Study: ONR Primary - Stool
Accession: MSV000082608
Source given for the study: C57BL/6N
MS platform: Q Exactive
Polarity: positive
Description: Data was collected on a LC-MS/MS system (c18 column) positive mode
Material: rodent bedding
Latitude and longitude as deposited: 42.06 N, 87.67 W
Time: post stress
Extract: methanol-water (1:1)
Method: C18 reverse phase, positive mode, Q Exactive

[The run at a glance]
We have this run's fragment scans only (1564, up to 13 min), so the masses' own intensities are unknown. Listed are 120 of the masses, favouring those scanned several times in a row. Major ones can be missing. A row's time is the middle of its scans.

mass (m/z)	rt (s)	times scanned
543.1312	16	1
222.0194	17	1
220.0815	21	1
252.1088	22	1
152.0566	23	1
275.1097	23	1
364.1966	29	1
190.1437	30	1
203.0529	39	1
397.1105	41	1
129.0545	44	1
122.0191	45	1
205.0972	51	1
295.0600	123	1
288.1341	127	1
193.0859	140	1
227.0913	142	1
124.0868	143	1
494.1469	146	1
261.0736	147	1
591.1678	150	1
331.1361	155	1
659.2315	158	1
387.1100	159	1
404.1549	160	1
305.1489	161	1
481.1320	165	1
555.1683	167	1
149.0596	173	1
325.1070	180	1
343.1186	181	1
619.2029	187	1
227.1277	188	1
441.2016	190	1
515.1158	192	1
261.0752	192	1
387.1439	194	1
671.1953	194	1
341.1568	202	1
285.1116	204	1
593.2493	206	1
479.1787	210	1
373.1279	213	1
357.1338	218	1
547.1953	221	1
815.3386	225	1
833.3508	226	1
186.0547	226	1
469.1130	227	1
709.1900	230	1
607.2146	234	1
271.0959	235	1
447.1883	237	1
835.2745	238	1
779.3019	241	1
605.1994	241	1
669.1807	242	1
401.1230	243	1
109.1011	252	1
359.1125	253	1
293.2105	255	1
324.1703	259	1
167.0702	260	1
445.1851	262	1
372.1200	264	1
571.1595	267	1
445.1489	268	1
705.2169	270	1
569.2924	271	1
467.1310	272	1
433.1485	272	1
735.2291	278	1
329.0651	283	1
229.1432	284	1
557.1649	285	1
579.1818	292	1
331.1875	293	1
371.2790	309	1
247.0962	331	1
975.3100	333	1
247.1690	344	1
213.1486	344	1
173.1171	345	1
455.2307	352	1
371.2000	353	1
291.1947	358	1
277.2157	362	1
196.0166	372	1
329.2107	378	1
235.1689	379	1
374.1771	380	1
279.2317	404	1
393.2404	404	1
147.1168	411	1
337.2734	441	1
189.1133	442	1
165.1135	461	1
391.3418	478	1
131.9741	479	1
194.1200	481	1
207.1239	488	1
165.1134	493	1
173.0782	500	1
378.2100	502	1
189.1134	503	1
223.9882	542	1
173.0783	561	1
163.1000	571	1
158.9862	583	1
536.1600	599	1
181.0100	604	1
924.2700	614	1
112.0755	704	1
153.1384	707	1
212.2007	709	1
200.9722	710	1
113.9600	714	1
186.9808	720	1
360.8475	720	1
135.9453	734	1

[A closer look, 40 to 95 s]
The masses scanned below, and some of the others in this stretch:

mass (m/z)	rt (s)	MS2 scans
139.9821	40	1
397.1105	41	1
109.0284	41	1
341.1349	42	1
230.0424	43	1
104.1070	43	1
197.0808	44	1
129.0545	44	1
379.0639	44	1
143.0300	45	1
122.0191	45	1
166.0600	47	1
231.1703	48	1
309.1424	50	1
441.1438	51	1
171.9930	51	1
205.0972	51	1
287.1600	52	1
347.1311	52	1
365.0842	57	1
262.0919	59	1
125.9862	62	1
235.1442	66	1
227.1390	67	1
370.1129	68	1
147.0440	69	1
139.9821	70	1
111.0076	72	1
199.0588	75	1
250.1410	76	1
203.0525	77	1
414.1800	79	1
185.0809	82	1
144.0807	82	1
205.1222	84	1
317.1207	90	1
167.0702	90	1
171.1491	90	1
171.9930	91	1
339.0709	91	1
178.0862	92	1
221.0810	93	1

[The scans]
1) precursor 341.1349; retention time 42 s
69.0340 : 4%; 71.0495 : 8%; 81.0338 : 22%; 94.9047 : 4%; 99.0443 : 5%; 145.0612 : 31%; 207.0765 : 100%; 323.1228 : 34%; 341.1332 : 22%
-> C15H21N2O7+; most likely C15H20N2O7 as [M+H]+. No structure assigned.
Fragment ions: 69.0340 C4H5O+; 71.0495 C4H7O+; 81.0338 C5H5O+; 99.0443 C5H7O2+; 145.0612 C5H9N2O3+ (C10H12O4 lost); 207.0765 C10H11N2O3+ (C5H10O4 lost); 323.1228 C15H19N2O6+ (H2O lost); 341.1332 C15H21N2O7+ (precursor)

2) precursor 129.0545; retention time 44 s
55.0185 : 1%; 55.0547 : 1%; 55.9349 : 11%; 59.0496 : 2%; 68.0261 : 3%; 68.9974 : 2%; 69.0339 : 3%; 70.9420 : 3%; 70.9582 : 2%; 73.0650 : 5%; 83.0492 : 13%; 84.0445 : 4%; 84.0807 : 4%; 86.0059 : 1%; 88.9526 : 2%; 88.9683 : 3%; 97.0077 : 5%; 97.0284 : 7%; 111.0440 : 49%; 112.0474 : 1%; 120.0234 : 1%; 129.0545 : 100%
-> C6H9O3+; most likely C6H8O3 as [M+H]+. No structure assigned.
Fragment ions: 59.0496 C3H7O+ (C3H2O2 lost); 68.9974 C3HO2+ (C3H8O lost); 69.0339 C4H5O+ (C2H4O2 lost); 73.0650 C4H9O+ (C2O2 lost); 83.0492 C5H7O+ (CH2O2 lost); 97.0284 C5H5O2+ (CH4O lost); 111.0440 C6H7O2+ (H2O lost); 129.0545 C6H9O3+ (precursor)
Structure candidates for C6H8O3 [M+H]+, most likely first: 4-hydroxy-3-methoxycyclopent-2-en-1-one, COC1=CC(=O)CC1O, p=29%; 5-hydroxy-3-methoxycyclopent-2-en-1-one, COC1=CC(=O)C(O)C1, p=10%; 4-methoxypenta-2,4-dienoic acid, C=C(C=CC(=O)O)OC, p=5%; 3-hydroxy-2-methoxycyclopent-2-en-1-one, COC1=C(O)CCC1=O, p=4%; other, p=52%

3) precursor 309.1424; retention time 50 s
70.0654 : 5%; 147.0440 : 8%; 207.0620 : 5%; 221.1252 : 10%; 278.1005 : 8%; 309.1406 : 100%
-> C13H22N2NaO5+; most likely C13H22N2O5 as [M+Na]+. No structure assigned. Class: Carboxylic acids and derivatives. This ion alone may not settle the call.
Fragment ions: 70.0654 C4H8N+; 147.0440 C9H7O2+; 207.0620 C9H12NaO4+ (C4H10N2O lost); 221.1252 C10H18N2NaO2+ (C3H4O3 lost); 278.1005 C12H17NNaO5+ (CH5N lost); 309.1406 C13H22N2NaO5+ (precursor)

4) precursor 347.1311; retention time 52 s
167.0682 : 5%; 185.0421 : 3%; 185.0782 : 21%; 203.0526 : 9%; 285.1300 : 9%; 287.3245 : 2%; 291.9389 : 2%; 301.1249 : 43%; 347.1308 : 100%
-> C13H24NaO9+; most likely C13H24O9 as [M+Na]+. No structure assigned.
Fragment ions: 167.0682 C7H12NaO3+ (C6H12O6 lost); 185.0421 C6H10NaO5+ (C7H14O4 lost); 185.0782 C7H14NaO4+ (C6H10O5 lost); 203.0526 C6H12NaO6+ (C7H12O3 lost); 285.1300 C12H22NaO6+ (CH2O3 lost); 301.1249 C12H22NaO7+ (CH2O2 lost); 347.1308 C13H24NaO9+ (precursor)
Structure candidates for C13H24O9 [M+Na]+, most likely first: O=C(O)C(O)CCCCCOC1OC(CO)C(O)C(O)C1O (in silico), p=11%; other, p=89%

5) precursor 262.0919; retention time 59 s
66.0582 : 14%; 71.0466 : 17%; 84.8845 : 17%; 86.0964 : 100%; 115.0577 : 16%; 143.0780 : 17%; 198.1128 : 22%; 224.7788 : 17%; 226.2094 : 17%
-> Fragments with one fitting formula: 86.0964 C5H12N+. Commonly read as 86.0964 (leucine or isoleucine immonium), though other structures fit. Candidate ion formulas, none certain: C10H16NO7+ 0.22. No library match.

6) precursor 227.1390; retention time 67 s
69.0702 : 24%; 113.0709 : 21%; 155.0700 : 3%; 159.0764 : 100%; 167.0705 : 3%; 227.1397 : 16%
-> C11H19N2O3+; most likely C11H18N2O3 as [M+H]+. No structure assigned. Class: Carboxylic acids and derivatives.
Fragment ions: 69.0702 C5H9+ (C6H10N2O3 lost); 113.0709 C5H9N2O+ (C6H10O2 lost); 159.0764 C6H11N2O3+ (C5H8 lost); 227.1397 C11H19N2O3+ (precursor)

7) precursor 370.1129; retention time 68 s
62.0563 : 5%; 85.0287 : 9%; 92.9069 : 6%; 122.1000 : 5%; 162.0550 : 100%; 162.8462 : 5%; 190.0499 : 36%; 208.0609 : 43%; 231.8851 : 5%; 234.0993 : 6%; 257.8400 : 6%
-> C16H20NO9+; most likely C16H19NO9 as [M+H]+. No structure assigned.
Fragment ions: 85.0287 C4H5O2+; 162.0550 C9H8NO2+; 190.0499 C10H8NO3+ (C6H12O6 lost); 208.0609 C10H10NO4+ (C6H10O5 lost)
Structure candidates for C16H19NO9 [M+H]+, most likely first: 7-hydroxy-2-oxindole-3-acetic acid beta-glucoside, O=C(O)CC1C(=O)Nc2c(OC3OC(CO)C(O)C(O)C3O)cccc21, p=14%; other, p=86%

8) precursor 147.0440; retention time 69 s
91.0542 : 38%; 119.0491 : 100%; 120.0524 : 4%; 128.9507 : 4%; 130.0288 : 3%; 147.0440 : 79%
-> The ion is C9H7O2+. May be an in-source fragment.
Fragment ions: 91.0542 C7H7+ (C2O2 lost); 119.0491 C8H7O+ (CO lost); 147.0440 C9H7O2+ (precursor)

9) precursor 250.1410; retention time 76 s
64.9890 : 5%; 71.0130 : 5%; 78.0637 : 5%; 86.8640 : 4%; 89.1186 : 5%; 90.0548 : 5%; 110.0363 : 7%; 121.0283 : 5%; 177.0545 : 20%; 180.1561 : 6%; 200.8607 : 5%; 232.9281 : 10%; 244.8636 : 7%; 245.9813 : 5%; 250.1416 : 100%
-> Fragments with one fitting formula: 90.0548 C3H8NO2+, 71.0130 C3H3O2+. No formula scored well. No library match.

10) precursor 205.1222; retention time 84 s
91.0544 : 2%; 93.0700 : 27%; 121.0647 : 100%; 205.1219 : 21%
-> The ion is C13H17O2+.
Fragment ions: 93.0700 C7H9+ (C6H8O2 lost); 121.0647 C8H9O+ (C5H8O lost); 205.1219 C13H17O2+ (precursor)

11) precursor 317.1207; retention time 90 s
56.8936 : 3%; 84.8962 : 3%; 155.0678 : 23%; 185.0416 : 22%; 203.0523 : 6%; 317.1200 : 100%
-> C12H22NaO8+; most likely C12H22O8 as [M+Na]+. No structure assigned.
Fragment ions: 155.0678 C6H12NaO3+ (C6H10O5 lost); 185.0416 C6H10NaO5+ (C6H12O3 lost); 203.0523 C6H12NaO6+ (C6H10O2 lost); 317.1200 C12H22NaO8+ (precursor)
Structure candidates for C12H22O8 [M+Na]+, most likely first: CC(CCC(=O)O)COC1OC(CO)C(O)C(O)C1O, p=9%; CC1OCCC(OC2OC(CO)C(O)C(O)C2O)C1O, p=9%; CC(C)(C)C(O)C(=O)OC1OC(CO)C(O)C(O)C1O (in silico), p=7%; other, p=75%

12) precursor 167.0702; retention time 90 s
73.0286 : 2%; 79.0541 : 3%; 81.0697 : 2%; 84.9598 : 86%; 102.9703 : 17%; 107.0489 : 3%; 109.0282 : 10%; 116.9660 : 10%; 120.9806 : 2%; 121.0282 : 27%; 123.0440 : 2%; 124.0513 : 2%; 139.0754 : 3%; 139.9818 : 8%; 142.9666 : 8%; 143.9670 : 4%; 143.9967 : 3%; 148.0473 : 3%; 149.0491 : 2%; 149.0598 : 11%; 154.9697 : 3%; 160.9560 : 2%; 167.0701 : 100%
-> C9H11O3+; most likely C9H10O3 as [M+H]+. No structure assigned.

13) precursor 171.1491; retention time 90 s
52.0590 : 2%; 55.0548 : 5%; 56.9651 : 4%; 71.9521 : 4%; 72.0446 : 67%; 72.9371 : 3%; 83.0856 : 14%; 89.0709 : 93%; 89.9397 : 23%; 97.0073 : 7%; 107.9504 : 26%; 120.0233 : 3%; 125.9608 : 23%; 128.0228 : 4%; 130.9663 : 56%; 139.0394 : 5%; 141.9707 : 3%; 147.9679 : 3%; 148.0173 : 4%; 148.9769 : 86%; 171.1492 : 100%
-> [M+H]+ of C9H18N2O; best candidate, uncertain: 3-Cyclohexyl-1,1-dimethylurea, CN(C)C(=O)NC1CCCCC1.

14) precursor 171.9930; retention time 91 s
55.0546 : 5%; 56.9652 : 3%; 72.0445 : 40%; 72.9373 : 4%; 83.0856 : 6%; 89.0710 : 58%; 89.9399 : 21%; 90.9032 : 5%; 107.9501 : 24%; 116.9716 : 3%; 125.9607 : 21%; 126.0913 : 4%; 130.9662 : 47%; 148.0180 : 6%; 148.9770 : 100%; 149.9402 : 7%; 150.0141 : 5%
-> Reads as inorganic or metal-containing ion.

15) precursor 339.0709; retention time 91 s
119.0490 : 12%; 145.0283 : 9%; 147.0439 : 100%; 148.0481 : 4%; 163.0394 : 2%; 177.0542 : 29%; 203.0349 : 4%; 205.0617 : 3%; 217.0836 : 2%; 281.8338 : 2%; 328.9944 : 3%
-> C15H15O9+; most likely C15H14O9 as [M+H]+. No structure assigned.
Fragment ions: 119.0490 C8H7O+; 145.0283 C9H5O2+ (C6H10O7 lost); 147.0439 C9H7O2+ (C6H8O7 lost); 177.0542 C10H9O3+ (C5H6O6 lost)

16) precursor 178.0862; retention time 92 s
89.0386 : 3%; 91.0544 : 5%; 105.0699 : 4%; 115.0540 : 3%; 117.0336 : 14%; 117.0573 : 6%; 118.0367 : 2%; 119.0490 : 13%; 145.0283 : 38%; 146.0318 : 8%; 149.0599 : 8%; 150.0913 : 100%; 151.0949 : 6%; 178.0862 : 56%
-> The ion is C10H12NO2+.
Fragment ions: 91.0544 C7H7+ (C3H5NO2 lost); 105.0699 C8H9+ (C2H3NO2 lost); 117.0336 C8H5O+ (C2H7NO lost); 119.0490 C8H7O+ (C2H5NO lost); 149.0599 C9H9O2+ (CH3N lost); 150.0913 C9H12NO+ (CO lost); 178.0862 C10H12NO2+ (precursor)

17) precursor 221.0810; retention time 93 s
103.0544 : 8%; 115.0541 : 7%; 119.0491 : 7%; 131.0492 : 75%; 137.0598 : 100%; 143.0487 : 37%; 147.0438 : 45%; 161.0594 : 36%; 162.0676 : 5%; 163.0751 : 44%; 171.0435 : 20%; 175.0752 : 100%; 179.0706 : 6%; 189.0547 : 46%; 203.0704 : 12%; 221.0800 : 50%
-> The ion is C12H13O4+.
Fragment ions: 103.0544 C8H7+ (C4H6O4 lost); 115.0541 C9H7+ (C3H6O4 lost); 119.0491 C8H7O+ (C4H6O3 lost); 131.0492 C9H7O+ (C3H6O3 lost); 137.0598 C8H9O2+ (C4H4O2 lost); 143.0487 C10H7O+ (C2H6O3 lost); 147.0438 C9H7O2+ (C3H6O2 lost); 161.0594 C10H9O2+ (C2H4O2 lost); 163.0751 C10H11O2+ (C2H2O2 lost); 171.0435 C11H7O2+; 175.0752 C11H11O2+ (CH2O2 lost); 179.0706 C10H11O3+ (C2H2O lost); 189.0547 C11H9O3+ (CH4O lost); 203.0704 C12H11O3+ (H2O lost); 221.0800 C12H13O4+ (precursor)

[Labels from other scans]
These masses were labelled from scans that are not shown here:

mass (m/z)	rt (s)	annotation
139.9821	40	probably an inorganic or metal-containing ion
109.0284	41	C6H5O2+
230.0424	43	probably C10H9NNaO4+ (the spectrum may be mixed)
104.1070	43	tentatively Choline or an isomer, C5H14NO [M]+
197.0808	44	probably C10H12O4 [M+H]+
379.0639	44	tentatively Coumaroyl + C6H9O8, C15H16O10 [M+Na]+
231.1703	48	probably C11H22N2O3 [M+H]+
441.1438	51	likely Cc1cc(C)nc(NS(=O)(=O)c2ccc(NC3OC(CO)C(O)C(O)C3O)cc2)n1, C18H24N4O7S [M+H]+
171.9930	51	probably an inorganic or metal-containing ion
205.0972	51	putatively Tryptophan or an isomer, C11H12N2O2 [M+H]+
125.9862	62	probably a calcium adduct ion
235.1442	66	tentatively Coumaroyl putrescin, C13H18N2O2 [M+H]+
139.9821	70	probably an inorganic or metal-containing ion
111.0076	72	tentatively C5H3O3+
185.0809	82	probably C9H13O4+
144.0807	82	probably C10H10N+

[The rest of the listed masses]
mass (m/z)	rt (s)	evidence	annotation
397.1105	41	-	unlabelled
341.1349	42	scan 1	probably C15H20N2O7 [M+H]+
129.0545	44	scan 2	probably C6H8O3 [M+H]+
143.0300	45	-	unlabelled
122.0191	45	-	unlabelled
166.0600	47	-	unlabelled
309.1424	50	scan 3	probably C13H22N2O5 [M+Na]+
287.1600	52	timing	probably [M+H]+ of the molecule that gives 309.1424 (C13H22N2O5)
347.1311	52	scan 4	probably C13H24O9 [M+Na]+
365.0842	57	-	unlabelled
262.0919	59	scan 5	unlabelled
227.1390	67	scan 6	probably C11H18N2O3 [M+H]+
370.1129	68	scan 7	probably C16H19NO9 [M+H]+
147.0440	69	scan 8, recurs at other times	C9H7O2+ (perhaps background, or a peak's tail)
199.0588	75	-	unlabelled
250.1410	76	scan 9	unlabelled
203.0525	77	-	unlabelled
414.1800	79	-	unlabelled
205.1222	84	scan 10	C13H17O2+
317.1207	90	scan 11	probably C12H22O8 [M+Na]+
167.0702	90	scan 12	probably C9H10O3 [M+H]+
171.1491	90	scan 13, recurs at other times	tentatively 3-Cyclohexyl-1,1-dimethylurea, C9H18N2O [M+H]+ (perhaps background, or a peak's tail)
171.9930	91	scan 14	probably an inorganic or metal-containing ion
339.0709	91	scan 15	probably C15H14O9 [M+H]+
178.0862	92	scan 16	C10H12NO2+
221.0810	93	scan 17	C12H13O4+

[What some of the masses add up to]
- At 50 s, 2 masses probably come from one molecule, C13H22N2O5: 309.1424 [M+Na]+ and 287.1600 [M+H]+.